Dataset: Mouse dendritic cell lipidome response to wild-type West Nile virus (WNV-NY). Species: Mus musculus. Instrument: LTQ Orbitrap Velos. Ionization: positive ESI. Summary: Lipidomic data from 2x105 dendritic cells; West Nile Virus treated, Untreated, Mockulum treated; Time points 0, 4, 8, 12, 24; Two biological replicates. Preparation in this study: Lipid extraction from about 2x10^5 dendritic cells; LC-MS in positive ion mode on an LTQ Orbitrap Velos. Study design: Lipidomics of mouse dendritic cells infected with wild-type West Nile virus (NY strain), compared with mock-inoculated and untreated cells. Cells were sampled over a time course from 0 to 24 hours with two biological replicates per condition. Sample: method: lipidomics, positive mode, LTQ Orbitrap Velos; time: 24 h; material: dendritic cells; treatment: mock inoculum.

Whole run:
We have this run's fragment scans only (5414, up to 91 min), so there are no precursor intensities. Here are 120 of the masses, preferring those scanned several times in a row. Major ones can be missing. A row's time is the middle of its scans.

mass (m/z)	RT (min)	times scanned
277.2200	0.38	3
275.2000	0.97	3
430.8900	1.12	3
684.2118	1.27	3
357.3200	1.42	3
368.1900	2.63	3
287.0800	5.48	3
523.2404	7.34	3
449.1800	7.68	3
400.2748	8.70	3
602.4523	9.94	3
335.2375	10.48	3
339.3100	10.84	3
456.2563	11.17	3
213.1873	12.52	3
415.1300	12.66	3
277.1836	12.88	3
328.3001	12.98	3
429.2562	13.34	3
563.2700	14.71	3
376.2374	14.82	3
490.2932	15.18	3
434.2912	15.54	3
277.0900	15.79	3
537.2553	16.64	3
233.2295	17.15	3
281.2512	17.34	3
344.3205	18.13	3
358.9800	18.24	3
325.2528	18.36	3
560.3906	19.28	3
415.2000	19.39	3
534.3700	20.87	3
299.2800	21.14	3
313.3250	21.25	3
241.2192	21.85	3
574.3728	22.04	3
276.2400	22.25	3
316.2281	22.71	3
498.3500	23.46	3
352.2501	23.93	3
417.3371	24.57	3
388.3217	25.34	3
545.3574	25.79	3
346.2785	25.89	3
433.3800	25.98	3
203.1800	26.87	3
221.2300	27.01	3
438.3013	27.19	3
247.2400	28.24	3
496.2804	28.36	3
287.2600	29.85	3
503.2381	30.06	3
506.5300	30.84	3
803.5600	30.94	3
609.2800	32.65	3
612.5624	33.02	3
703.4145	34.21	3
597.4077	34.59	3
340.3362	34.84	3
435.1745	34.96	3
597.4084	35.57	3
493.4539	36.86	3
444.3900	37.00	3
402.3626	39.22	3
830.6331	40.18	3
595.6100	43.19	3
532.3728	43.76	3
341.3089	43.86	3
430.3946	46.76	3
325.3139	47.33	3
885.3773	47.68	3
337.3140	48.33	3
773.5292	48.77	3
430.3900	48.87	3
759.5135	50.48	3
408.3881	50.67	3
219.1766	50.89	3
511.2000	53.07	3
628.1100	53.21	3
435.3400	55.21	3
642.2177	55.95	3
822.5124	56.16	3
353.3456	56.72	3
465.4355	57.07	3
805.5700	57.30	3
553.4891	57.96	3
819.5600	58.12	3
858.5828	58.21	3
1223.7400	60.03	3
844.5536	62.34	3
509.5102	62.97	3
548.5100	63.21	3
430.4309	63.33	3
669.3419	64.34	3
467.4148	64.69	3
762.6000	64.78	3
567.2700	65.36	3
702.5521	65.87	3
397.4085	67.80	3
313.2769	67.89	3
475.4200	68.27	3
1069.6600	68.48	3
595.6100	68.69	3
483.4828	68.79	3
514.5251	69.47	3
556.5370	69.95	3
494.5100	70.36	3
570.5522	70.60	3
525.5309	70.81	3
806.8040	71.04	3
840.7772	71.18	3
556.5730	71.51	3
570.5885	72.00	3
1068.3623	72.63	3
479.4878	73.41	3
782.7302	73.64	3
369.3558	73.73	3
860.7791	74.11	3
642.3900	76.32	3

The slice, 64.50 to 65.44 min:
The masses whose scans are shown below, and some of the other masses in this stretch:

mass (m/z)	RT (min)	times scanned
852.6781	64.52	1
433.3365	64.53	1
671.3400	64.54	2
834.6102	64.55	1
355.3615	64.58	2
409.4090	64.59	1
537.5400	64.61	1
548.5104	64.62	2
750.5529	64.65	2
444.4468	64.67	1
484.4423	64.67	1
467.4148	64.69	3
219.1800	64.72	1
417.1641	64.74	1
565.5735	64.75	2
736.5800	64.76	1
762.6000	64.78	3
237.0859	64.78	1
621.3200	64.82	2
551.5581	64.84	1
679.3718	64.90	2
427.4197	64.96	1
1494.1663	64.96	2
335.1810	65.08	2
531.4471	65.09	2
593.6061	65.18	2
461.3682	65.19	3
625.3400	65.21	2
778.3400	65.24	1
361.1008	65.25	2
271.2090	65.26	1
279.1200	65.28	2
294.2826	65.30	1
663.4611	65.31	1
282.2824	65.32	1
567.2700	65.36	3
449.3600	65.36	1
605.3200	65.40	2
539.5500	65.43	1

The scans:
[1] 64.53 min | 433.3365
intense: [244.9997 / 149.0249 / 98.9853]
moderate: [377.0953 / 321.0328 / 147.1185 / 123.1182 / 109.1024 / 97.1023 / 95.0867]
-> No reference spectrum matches. Formula: undetermined. Fragments with one fitting formula: 147.1185 C11H15+, 123.1182 C9H15+, 109.1024 C8H13+, 97.1023 C7H13+, 95.0867 C7H11+.

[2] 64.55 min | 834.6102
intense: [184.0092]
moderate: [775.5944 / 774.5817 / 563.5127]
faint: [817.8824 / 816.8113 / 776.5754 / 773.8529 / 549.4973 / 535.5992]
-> Best ion formula, uncertain: C48H85NO8P+. Estimated probability 0.51.

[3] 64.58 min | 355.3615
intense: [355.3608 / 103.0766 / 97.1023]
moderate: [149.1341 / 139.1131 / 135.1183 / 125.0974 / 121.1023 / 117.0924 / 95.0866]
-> The ion is C23H47O2+. Estimated probability 0.99. Class: Fatty Acyls.
Annotated peaks:
- 95.0866: C7H11+
- 97.1023: C7H13+
- 103.0766: C5H11O2+
- 117.0924: C6H13O2+
- 121.1023: C9H13+
- 125.0974: C8H13O+
- 135.1183: C10H15+
- 139.1131: C9H15O+
- 149.1341: C11H17+
- 355.3608: precursor

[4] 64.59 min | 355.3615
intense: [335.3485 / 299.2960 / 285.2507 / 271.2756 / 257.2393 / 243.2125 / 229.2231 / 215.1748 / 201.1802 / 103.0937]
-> The ion is C23H47O2+. A better scan would help confirm this. Some main peaks are unassigned, so the spectrum may be mixed.

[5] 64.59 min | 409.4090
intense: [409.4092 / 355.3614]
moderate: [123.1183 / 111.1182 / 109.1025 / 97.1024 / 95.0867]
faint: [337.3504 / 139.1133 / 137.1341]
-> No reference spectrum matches. Candidate ion formulas, none certain: C27H53O2+ 0.56. If right, neutral C27H52O2, [M+H]+. Assuming C27H53O2+: fragment formulas: 355.3614 C23H47O2+, 337.3504 C23H45O+, 139.1133 C9H15O+, 137.1341 C10H17+, 123.1183 C9H15+, 111.1182 C8H15+, 109.1025 C8H13+, 97.1024 C7H13+, 95.0867 C7H11+.

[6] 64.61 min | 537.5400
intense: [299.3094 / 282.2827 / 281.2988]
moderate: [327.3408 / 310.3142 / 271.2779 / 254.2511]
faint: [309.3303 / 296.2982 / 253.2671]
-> Ion C34H69N2O2+, likely [M+H]+ of C34H68N2O2; structure open. Estimated probability 0.99.
Annotated peaks:
- 254.2511: C16H32NO+
- 271.2779: C16H35N2O+
- 281.2988: C18H37N2+
- 282.2827: C18H36NO+
- 299.3094: C18H39N2O+
- 310.3142: C20H40NO+
- 327.3408: C20H43N2O+

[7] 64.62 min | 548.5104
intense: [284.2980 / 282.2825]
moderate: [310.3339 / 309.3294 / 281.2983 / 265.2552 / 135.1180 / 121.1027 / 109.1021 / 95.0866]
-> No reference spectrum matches. Candidate ion formulas, none certain: C35H66NO3+ 0.68. If right, neutral C35H65NO3, [M+H]+. Assuming C35H66NO3+: assigned ions: 284.2980 C18H38NO+, 282.2825 C18H36NO+, 265.2552 C18H33O+, 135.1180 C10H15+, 121.1027 C9H13+, 109.1021 C8H13+, 95.0866 C7H11+.

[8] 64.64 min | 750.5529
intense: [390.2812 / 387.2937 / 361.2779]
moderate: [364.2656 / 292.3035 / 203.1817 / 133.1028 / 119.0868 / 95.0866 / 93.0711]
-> The ion is C43H77NO7P+. Estimated probability 1.00. Class: Glycerophospholipids.
Annotated peaks:
- 93.0711: C7H9+
- 95.0866: C7H11+
- 119.0868: C9H11+
- 133.1028: C10H13+
- 203.1817: C15H23+
- 292.3035: C20H38N+
- 361.2779: C23H37O3+
- 364.2656: C18H39NO4P+
- 387.2937: C25H39O3+
- 390.2812: C20H41NO4P+

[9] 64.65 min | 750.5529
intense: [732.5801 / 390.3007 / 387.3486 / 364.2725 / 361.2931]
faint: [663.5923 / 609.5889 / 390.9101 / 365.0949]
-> The ion is C43H77NO7P+.

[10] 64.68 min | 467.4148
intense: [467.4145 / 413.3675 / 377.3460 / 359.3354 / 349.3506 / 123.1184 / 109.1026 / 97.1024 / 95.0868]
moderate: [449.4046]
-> Best ion formula, uncertain: C29H55O4+. Estimated probability 0.76.
Annotated peaks:
- 95.0868: C7H11+
- 97.1024: C7H13+
- 109.1026: C8H13+
- 123.1184: C9H15+
- 349.3506: C24H45O+ (C5H10O3 lost)
- 377.3460: C25H45O2+ (C4H10O2 lost)
- 413.3675: C25H49O4+ (C4H6 lost)
- 449.4046: C29H53O3+ (H2O lost)
- 467.4145: precursor

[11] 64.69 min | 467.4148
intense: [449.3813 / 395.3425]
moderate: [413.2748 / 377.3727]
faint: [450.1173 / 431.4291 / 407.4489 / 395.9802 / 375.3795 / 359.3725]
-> Best ion formula, uncertain: C29H55O4+. A better scan would help confirm this. Some main peaks are unassigned, so the spectrum may be mixed.

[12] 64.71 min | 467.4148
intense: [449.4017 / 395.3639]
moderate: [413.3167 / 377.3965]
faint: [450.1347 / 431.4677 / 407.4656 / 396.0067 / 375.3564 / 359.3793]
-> Best ion formula, uncertain: C29H55O4+. A better scan would help confirm this.

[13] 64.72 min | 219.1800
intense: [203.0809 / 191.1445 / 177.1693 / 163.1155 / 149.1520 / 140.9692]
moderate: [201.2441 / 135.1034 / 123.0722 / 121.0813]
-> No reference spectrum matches. Formula: undetermined. Losses from the precursor: C2H2O to 177.1693.

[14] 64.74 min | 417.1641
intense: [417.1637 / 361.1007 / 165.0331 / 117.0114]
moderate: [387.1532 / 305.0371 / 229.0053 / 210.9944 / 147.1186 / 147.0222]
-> [M+H]+ of C19H30O6P2; a weak lead is CC(C)(C)c1ccc(OP2OCC3(COP(O)OC3)CO2)c(C(C)(C)C)c1 or something close to it. Estimated probability 0.52.
Annotated peaks:
- 147.0222: C5H8O3P+
- 147.1186: C11H15+
- 210.9944: C5H9O5P2+
- 229.0053: C5H11O6P2+ (C14H20 lost)
- 305.0371: C11H15O6P2+ (C8H16 lost)
- 361.1007: C15H23O6P2+ (C4H8 lost)
- 387.1532: C18H29O5P2+ (CH2O lost)
- 417.1637: precursor
Candidates for C19H30O6P2 [M+H]+, with the chance of each:
- CC(C)(C)c1ccc(OP2OCC3(COP(O)OC3)CO2)c(C(C)(C)C)c1: 35%
- CC(C)(C)c1cccc(C(C)(C)C)c1OP1OCC2(COP(O)OC2)CO1 (in silico): 3%
- something else: 62%

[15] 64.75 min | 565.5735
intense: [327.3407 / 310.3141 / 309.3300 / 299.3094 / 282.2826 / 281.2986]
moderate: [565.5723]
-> [M+H]+ of C36H72N2O2; probably N-[2-(hexadecanoylamino)ethyl]octadecanamide, CCCCCCCCCCCCCCCCCC(=O)NCCNC(=O)CCCCCCCCCCCCCCC or a near isomer. Estimated probability 0.73. Class: Fatty Acyls.
Annotated peaks:
- 281.2986: C18H37N2+
- 282.2826: C18H36NO+
- 299.3094: C18H39N2O+
- 309.3300: C20H41N2+
- 310.3141: C20H40NO+
- 327.3407: C20H43N2O+
- 565.5723: precursor

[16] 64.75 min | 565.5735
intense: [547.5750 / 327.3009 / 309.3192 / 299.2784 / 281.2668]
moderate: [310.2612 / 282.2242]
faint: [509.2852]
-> The ion is C36H73N2O2+. A better scan would help confirm this.

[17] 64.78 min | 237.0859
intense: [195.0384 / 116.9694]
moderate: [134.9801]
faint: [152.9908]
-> Likely calcium adduct ion: CaC8H21O3S+. Estimated probability 0.93.

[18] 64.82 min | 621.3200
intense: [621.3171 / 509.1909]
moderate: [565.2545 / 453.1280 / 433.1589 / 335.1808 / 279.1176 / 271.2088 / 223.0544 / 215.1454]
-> Ion C33H51O7P2+, likely [M+H]+ of C33H50O7P2; structure open. Estimated probability 0.96. Class: Benzene and substituted derivatives.
Annotated peaks:
- 215.1454: C15H19O+
- 223.0544: C11H12O3P+
- 271.2088: C19H27O+
- 279.1176: C15H20O3P+
- 335.1808: C19H28O3P+
- 433.1589: C19H31O7P2+ (C14H20 lost)
- 453.1280: C21H27O7P2+ (C12H24 lost)
- 509.1909: C25H35O7P2+ (C8H16 lost)
- 565.2545: C29H43O7P2+ (C4H8 lost)
- 621.3171: precursor

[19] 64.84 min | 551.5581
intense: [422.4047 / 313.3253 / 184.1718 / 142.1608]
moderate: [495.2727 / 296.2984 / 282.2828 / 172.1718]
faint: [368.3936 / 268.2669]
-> Ion C35H71N2O2+, likely [M+H]+ of C35H70N2O2; structure open. Estimated probability 0.99. Class: Fatty Acyls.
Annotated peaks:
- 142.1608: C9H20N+
- 172.1718: C10H22NO+
- 184.1718: C11H22NO+
- 282.2828: C18H36NO+
- 296.2984: C19H38NO+
- 313.3253: C19H41N2O+
- 422.4047: C27H52NO2+ (C8H19N lost)

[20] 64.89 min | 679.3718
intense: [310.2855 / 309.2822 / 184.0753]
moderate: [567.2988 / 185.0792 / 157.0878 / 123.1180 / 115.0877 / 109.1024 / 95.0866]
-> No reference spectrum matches. Formula: undetermined. Fragments with one fitting formula: 157.0878 C8H13O3+, 123.1180 C9H15+, 115.0877 C5H11N2O+, 109.1024 C8H13+, 95.0866 C7H11+.

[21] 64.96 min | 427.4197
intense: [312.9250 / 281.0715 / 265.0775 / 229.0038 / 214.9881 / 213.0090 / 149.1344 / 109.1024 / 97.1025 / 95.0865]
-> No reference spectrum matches. Formula: undetermined. Fragments with one fitting formula: 149.1344 C11H17+, 109.1024 C8H13+, 97.1025 C7H13+, 95.0865 C7H11+.

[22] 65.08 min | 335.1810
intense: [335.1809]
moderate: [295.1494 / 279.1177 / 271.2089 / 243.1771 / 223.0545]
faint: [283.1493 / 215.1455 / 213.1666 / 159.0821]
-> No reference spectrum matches. Candidate ion formulas, none certain: C20H28ClO2+ 0.14. Losses from the precursor: C4H8 to 279.1177.

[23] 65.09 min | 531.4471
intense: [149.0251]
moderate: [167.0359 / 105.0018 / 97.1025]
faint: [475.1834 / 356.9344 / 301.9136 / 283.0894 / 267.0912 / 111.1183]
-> Best ion formula, uncertain: C34H59O4+. Estimated probability 0.76. Class: Benzene and substituted derivatives.
Annotated peaks:
- 97.1025: C7H13+
- 111.1183: C8H15+
- 149.0251: C8H5O3+
- 167.0359: C8H7O4+

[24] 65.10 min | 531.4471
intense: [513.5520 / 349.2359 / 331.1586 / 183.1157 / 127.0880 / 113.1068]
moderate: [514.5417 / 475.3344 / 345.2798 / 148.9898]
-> Best ion formula, uncertain: C34H59O4+. A better scan would help confirm this.

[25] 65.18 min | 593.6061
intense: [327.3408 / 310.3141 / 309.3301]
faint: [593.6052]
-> [M+H]+ of C38H76N2O2; probably CCCCCCCCCCCCCCCCCC(=O)NCCNC(=O)CCCCCCCCCCCCCCCCC or a near isomer. Estimated probability 0.75. Class: Fatty Acyls.
Annotated peaks:
- 309.3301: C20H41N2+
- 310.3141: C20H40NO+
- 327.3408: C20H43N2O+
- 593.6052: precursor

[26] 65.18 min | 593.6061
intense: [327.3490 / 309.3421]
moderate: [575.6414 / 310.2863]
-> [M+H]+ of C38H76N2O2; probably CCCCCCCCCCCCCCCCCC(=O)NCCNC(=O)CCCCCCCCCCCCCCCCC or a near isomer. A better scan would help confirm this. Estimated probability 0.71.

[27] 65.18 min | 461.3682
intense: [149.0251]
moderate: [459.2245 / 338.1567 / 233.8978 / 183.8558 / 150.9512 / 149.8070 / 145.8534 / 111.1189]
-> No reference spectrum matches. Candidate ion formulas, none certain: C29H49O4+ 0.30. Fragments with one fitting formula: 111.1189 C8H15+.

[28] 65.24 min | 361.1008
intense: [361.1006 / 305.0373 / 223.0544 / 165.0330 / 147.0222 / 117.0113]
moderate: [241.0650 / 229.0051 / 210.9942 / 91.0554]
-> Likely calcium adduct ion: CaC17H21O6+. Estimated probability 0.58.

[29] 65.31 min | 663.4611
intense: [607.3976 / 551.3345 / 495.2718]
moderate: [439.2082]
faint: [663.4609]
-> [M+H]+ of C42H63O4P, probably Tris(2,4-di-tert-butylphenyl)phosphate, CC(C)(C)c1ccc(OP(=O)(Oc2ccc(C(C)(C)C)cc2C(C)(C)C)Oc2ccc(C(C)(C)C)cc2C(C)(C)C)c(C(C)(C)C)c1. Estimated probability 0.80. Class: Organic phosphoric acids and derivatives.
Annotated peaks:
- 439.2082: C26H32O4P+
- 495.2718: C30H40O4P+ (C12H24 lost)
- 551.3345: C34H48O4P+ (C8H16 lost)
- 607.3976: C38H56O4P+ (C4H8 lost)
- 663.4609: precursor
Candidates for C42H63O4P [M+H]+, with the chance of each:
- Tris(2,4-di-tert-butylphenyl)phosphate, CC(C)(C)c1ccc(OP(=O)(Oc2ccc(C(C)(C)C)cc2C(C)(C)C)Oc2ccc(C(C)(C)C)cc2C(C)(C)C)c(C(C)(C)C)c1: 80%
- tris(3,5-ditert-butylphenyl) phosphate, CC(C)(C)c1cc(OP(=O)(Oc2cc(C(C)(C)C)cc(C(C)(C)C)c2)Oc2cc(C(C)(C)C)cc(C(C)(C)C)c2)cc(C(C)(C)C)c1: 4%
- something else: 16%

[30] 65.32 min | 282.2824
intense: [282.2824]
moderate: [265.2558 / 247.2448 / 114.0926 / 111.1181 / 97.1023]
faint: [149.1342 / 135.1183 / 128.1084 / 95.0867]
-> The ion is C18H36NO+. Estimated probability 1.00.
Annotated peaks:
- 95.0867: C7H11+ (C11H25NO lost)
- 97.1023: C7H13+ (C11H23NO lost)
- 111.1181: C8H15+ (C10H21NO lost)
- 114.0926: C6H12NO+ (C12H24 lost)
- 128.1084: C7H14NO+ (C11H22 lost)
- 135.1183: C10H15+
- 149.1342: C11H17+
- 247.2448: C18H31+ (H2O + NH3 lost)
- 265.2558: C18H33O+ (NH3 lost)
- 282.2824: precursor

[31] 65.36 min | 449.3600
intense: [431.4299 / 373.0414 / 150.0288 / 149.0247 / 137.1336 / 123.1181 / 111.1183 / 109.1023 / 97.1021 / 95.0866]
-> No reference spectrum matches. Candidate ion formulas, none certain: C27H49N2OS+ 0.09. Fragments with one fitting formula: 137.1336 C10H17+, 123.1181 C9H15+, 111.1183 C8H15+, 109.1023 C8H13+, 97.1021 C7H13+, 95.0866 C7H11+.

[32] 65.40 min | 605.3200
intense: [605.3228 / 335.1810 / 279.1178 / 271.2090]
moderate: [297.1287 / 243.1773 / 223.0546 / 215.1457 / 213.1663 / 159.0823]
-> Bis (2,4-di-tert-butylphenyl) pentaerythritol diphosphite, C33H50O6P2, [M+H]+, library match (level 2). SMILES CC(C)(C)c1ccc(OP2OCC3(CO2)COP(Oc2ccc(C(C)(C)C)cc2C(C)(C)C)OC3)c(C(C)(C)C)c1.
Annotated peaks:
- 159.0823: C11H11O+
- 213.1663: C16H21+
- 215.1457: C15H19O+
- 223.0546: C11H12O3P+
- 243.1773: C17H23O+
- 271.2090: C19H27O+
- 279.1178: C15H20O3P+
- 335.1810: C19H28O3P+
- 605.3228: precursor

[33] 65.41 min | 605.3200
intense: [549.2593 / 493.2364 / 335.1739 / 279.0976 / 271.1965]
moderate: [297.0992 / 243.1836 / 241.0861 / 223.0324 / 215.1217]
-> [M+H]+ of C33H50O6P2, probably Bis (2,4-di-tert-butylphenyl) pentaerythritol diphosphite, CC(C)(C)c1ccc(OP2OCC3(CO2)COP(Oc2ccc(C(C)(C)C)cc2C(C)(C)C)OC3)c(C(C)(C)C)c1. Estimated probability 0.73. Class: Benzene and substituted derivatives. A better scan would help confirm this.
Annotated peaks:
- 549.2593: C29H43O6P2+ (C4H8 lost)
Candidates for C33H50O6P2 [M+H]+, with the chance of each:
- Bis (2,4-di-tert-butylphenyl) pentaerythritol diphosphite, CC(C)(C)c1ccc(OP2OCC3(CO2)COP(Oc2ccc(C(C)(C)C)cc2C(C)(C)C)OC3)c(C(C)(C)C)c1: 73%
- something else: 27%

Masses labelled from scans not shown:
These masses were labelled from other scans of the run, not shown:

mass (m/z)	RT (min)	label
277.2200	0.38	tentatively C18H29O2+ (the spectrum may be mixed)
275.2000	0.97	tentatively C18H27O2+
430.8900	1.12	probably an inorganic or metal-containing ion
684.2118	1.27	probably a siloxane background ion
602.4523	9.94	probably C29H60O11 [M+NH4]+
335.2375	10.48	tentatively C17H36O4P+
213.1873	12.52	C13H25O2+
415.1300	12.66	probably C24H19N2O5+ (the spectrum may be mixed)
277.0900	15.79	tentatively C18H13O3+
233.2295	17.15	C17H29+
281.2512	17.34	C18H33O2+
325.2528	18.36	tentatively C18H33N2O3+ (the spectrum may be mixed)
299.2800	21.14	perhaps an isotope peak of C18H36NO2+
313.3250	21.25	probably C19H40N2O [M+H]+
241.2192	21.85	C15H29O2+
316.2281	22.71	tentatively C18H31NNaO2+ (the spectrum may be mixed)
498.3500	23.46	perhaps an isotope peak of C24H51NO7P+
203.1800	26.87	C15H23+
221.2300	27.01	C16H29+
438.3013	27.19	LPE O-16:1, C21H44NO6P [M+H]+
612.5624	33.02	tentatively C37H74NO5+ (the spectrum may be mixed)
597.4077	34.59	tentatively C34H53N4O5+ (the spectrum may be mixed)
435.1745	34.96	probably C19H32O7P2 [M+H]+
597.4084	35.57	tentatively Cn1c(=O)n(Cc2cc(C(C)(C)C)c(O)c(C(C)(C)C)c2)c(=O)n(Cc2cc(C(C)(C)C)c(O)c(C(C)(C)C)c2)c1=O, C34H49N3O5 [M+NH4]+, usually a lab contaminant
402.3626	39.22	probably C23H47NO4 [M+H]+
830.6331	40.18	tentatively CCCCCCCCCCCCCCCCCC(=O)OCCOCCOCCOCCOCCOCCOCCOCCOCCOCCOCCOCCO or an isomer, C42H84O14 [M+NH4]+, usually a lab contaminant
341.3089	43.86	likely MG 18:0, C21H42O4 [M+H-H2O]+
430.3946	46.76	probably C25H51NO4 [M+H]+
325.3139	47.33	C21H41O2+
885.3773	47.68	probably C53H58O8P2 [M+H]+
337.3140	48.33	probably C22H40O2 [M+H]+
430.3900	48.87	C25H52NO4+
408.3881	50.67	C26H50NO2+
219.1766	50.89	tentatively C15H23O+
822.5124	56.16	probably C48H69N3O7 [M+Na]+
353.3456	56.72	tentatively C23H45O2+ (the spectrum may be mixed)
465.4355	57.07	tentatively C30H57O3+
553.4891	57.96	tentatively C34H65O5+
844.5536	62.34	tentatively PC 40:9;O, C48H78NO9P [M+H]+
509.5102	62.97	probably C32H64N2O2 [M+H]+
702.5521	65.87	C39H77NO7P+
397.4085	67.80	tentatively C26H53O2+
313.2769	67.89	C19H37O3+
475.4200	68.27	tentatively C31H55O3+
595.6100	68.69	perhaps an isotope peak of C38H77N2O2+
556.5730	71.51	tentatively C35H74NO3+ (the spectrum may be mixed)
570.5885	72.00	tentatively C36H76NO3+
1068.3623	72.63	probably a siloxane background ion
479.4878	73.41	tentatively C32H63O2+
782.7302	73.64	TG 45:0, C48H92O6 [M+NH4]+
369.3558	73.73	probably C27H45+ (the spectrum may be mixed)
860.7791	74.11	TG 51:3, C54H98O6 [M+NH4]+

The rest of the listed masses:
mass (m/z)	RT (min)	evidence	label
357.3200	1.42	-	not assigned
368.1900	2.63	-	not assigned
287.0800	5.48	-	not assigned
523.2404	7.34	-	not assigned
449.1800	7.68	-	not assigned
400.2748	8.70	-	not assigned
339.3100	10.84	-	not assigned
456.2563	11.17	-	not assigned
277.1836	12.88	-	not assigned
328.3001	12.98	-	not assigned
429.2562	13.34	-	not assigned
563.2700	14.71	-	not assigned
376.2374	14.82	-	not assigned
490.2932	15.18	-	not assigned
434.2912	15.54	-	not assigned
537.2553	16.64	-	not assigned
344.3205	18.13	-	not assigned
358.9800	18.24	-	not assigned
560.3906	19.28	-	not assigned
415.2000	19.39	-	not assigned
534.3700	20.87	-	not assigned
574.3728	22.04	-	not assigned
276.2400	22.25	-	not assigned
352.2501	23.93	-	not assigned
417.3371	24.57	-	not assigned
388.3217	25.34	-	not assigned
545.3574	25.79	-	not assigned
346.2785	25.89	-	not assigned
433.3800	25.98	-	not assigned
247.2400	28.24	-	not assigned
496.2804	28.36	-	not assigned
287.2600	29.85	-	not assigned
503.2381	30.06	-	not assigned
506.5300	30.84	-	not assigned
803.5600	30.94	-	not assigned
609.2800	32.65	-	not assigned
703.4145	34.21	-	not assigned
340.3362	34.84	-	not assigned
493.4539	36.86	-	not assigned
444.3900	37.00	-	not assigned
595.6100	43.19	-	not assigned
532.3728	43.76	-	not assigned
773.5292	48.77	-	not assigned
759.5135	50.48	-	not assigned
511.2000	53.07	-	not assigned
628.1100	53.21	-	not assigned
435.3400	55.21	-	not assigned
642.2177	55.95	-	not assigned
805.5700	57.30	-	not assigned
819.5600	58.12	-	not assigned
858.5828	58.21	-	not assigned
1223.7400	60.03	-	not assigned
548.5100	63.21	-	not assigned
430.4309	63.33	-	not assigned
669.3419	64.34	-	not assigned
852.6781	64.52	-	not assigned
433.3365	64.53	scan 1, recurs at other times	not assigned (perhaps background, or a peak's tail)
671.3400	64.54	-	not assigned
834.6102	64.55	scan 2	tentatively C48H85NO8P+
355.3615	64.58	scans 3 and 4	C23H47O2+
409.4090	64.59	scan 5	not assigned
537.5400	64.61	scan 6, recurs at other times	probably C34H68N2O2 [M+H]+ (perhaps background, or a peak's tail)
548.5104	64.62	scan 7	not assigned
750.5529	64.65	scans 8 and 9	C43H77NO7P+
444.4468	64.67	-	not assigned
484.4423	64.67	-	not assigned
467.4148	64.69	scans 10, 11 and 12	tentatively C29H55O4+
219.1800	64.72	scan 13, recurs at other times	not assigned (perhaps background, or a peak's tail)
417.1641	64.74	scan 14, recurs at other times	tentatively CC(C)(C)c1ccc(OP2OCC3(COP(O)OC3)CO2)c(C(C)(C)C)c1 or an isomer, C19H30O6P2 [M+H]+, usually a lab contaminant (perhaps background, or a peak's tail)
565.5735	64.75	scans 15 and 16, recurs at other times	likely N-[2-(hexadecanoylamino)ethyl]octadecanamide or an isomer, C36H72N2O2 [M+H]+, usually a lab contaminant (perhaps background, or a peak's tail)
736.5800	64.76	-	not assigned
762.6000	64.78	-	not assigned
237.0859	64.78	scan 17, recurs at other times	probably a calcium adduct ion (perhaps background, or a peak's tail)
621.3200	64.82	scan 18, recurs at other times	probably C33H50O7P2 [M+H]+ (perhaps background, or a peak's tail)
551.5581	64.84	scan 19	probably C35H70N2O2 [M+H]+
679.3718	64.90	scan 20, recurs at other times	not assigned (perhaps background, or a peak's tail)
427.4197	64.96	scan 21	not assigned
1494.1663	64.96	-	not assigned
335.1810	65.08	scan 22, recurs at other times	not assigned (perhaps background, or a peak's tail)
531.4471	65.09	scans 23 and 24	tentatively C34H59O4+
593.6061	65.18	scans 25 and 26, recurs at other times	likely CCCCCCCCCCCCCCCCCC(=O)NCCNC(=O)CCCCCCCCCCCCCCCCC or an isomer, C38H76N2O2 [M+H]+, usually a lab contaminant (perhaps background, or a peak's tail)
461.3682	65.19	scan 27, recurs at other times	not assigned (perhaps background, or a peak's tail)
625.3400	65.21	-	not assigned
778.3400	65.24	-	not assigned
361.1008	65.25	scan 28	probably a calcium adduct ion
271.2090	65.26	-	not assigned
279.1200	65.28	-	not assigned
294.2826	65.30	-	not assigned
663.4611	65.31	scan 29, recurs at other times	likely Tris(2,4-di-tert-butylphenyl)phosphate, C42H63O4P [M+H]+, usually a lab contaminant (perhaps background, or a peak's tail)
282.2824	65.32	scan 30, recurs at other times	C18H36NO+ (perhaps background, or a peak's tail)
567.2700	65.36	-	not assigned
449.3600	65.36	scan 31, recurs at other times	not assigned (perhaps background, or a peak's tail)
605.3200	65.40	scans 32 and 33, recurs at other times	putatively Bis (2,4-di-tert-butylphenyl) pentaerythritol diphosphite, C33H50O6P2 [M+H]+, usually a lab contaminant (perhaps background, or a peak's tail)
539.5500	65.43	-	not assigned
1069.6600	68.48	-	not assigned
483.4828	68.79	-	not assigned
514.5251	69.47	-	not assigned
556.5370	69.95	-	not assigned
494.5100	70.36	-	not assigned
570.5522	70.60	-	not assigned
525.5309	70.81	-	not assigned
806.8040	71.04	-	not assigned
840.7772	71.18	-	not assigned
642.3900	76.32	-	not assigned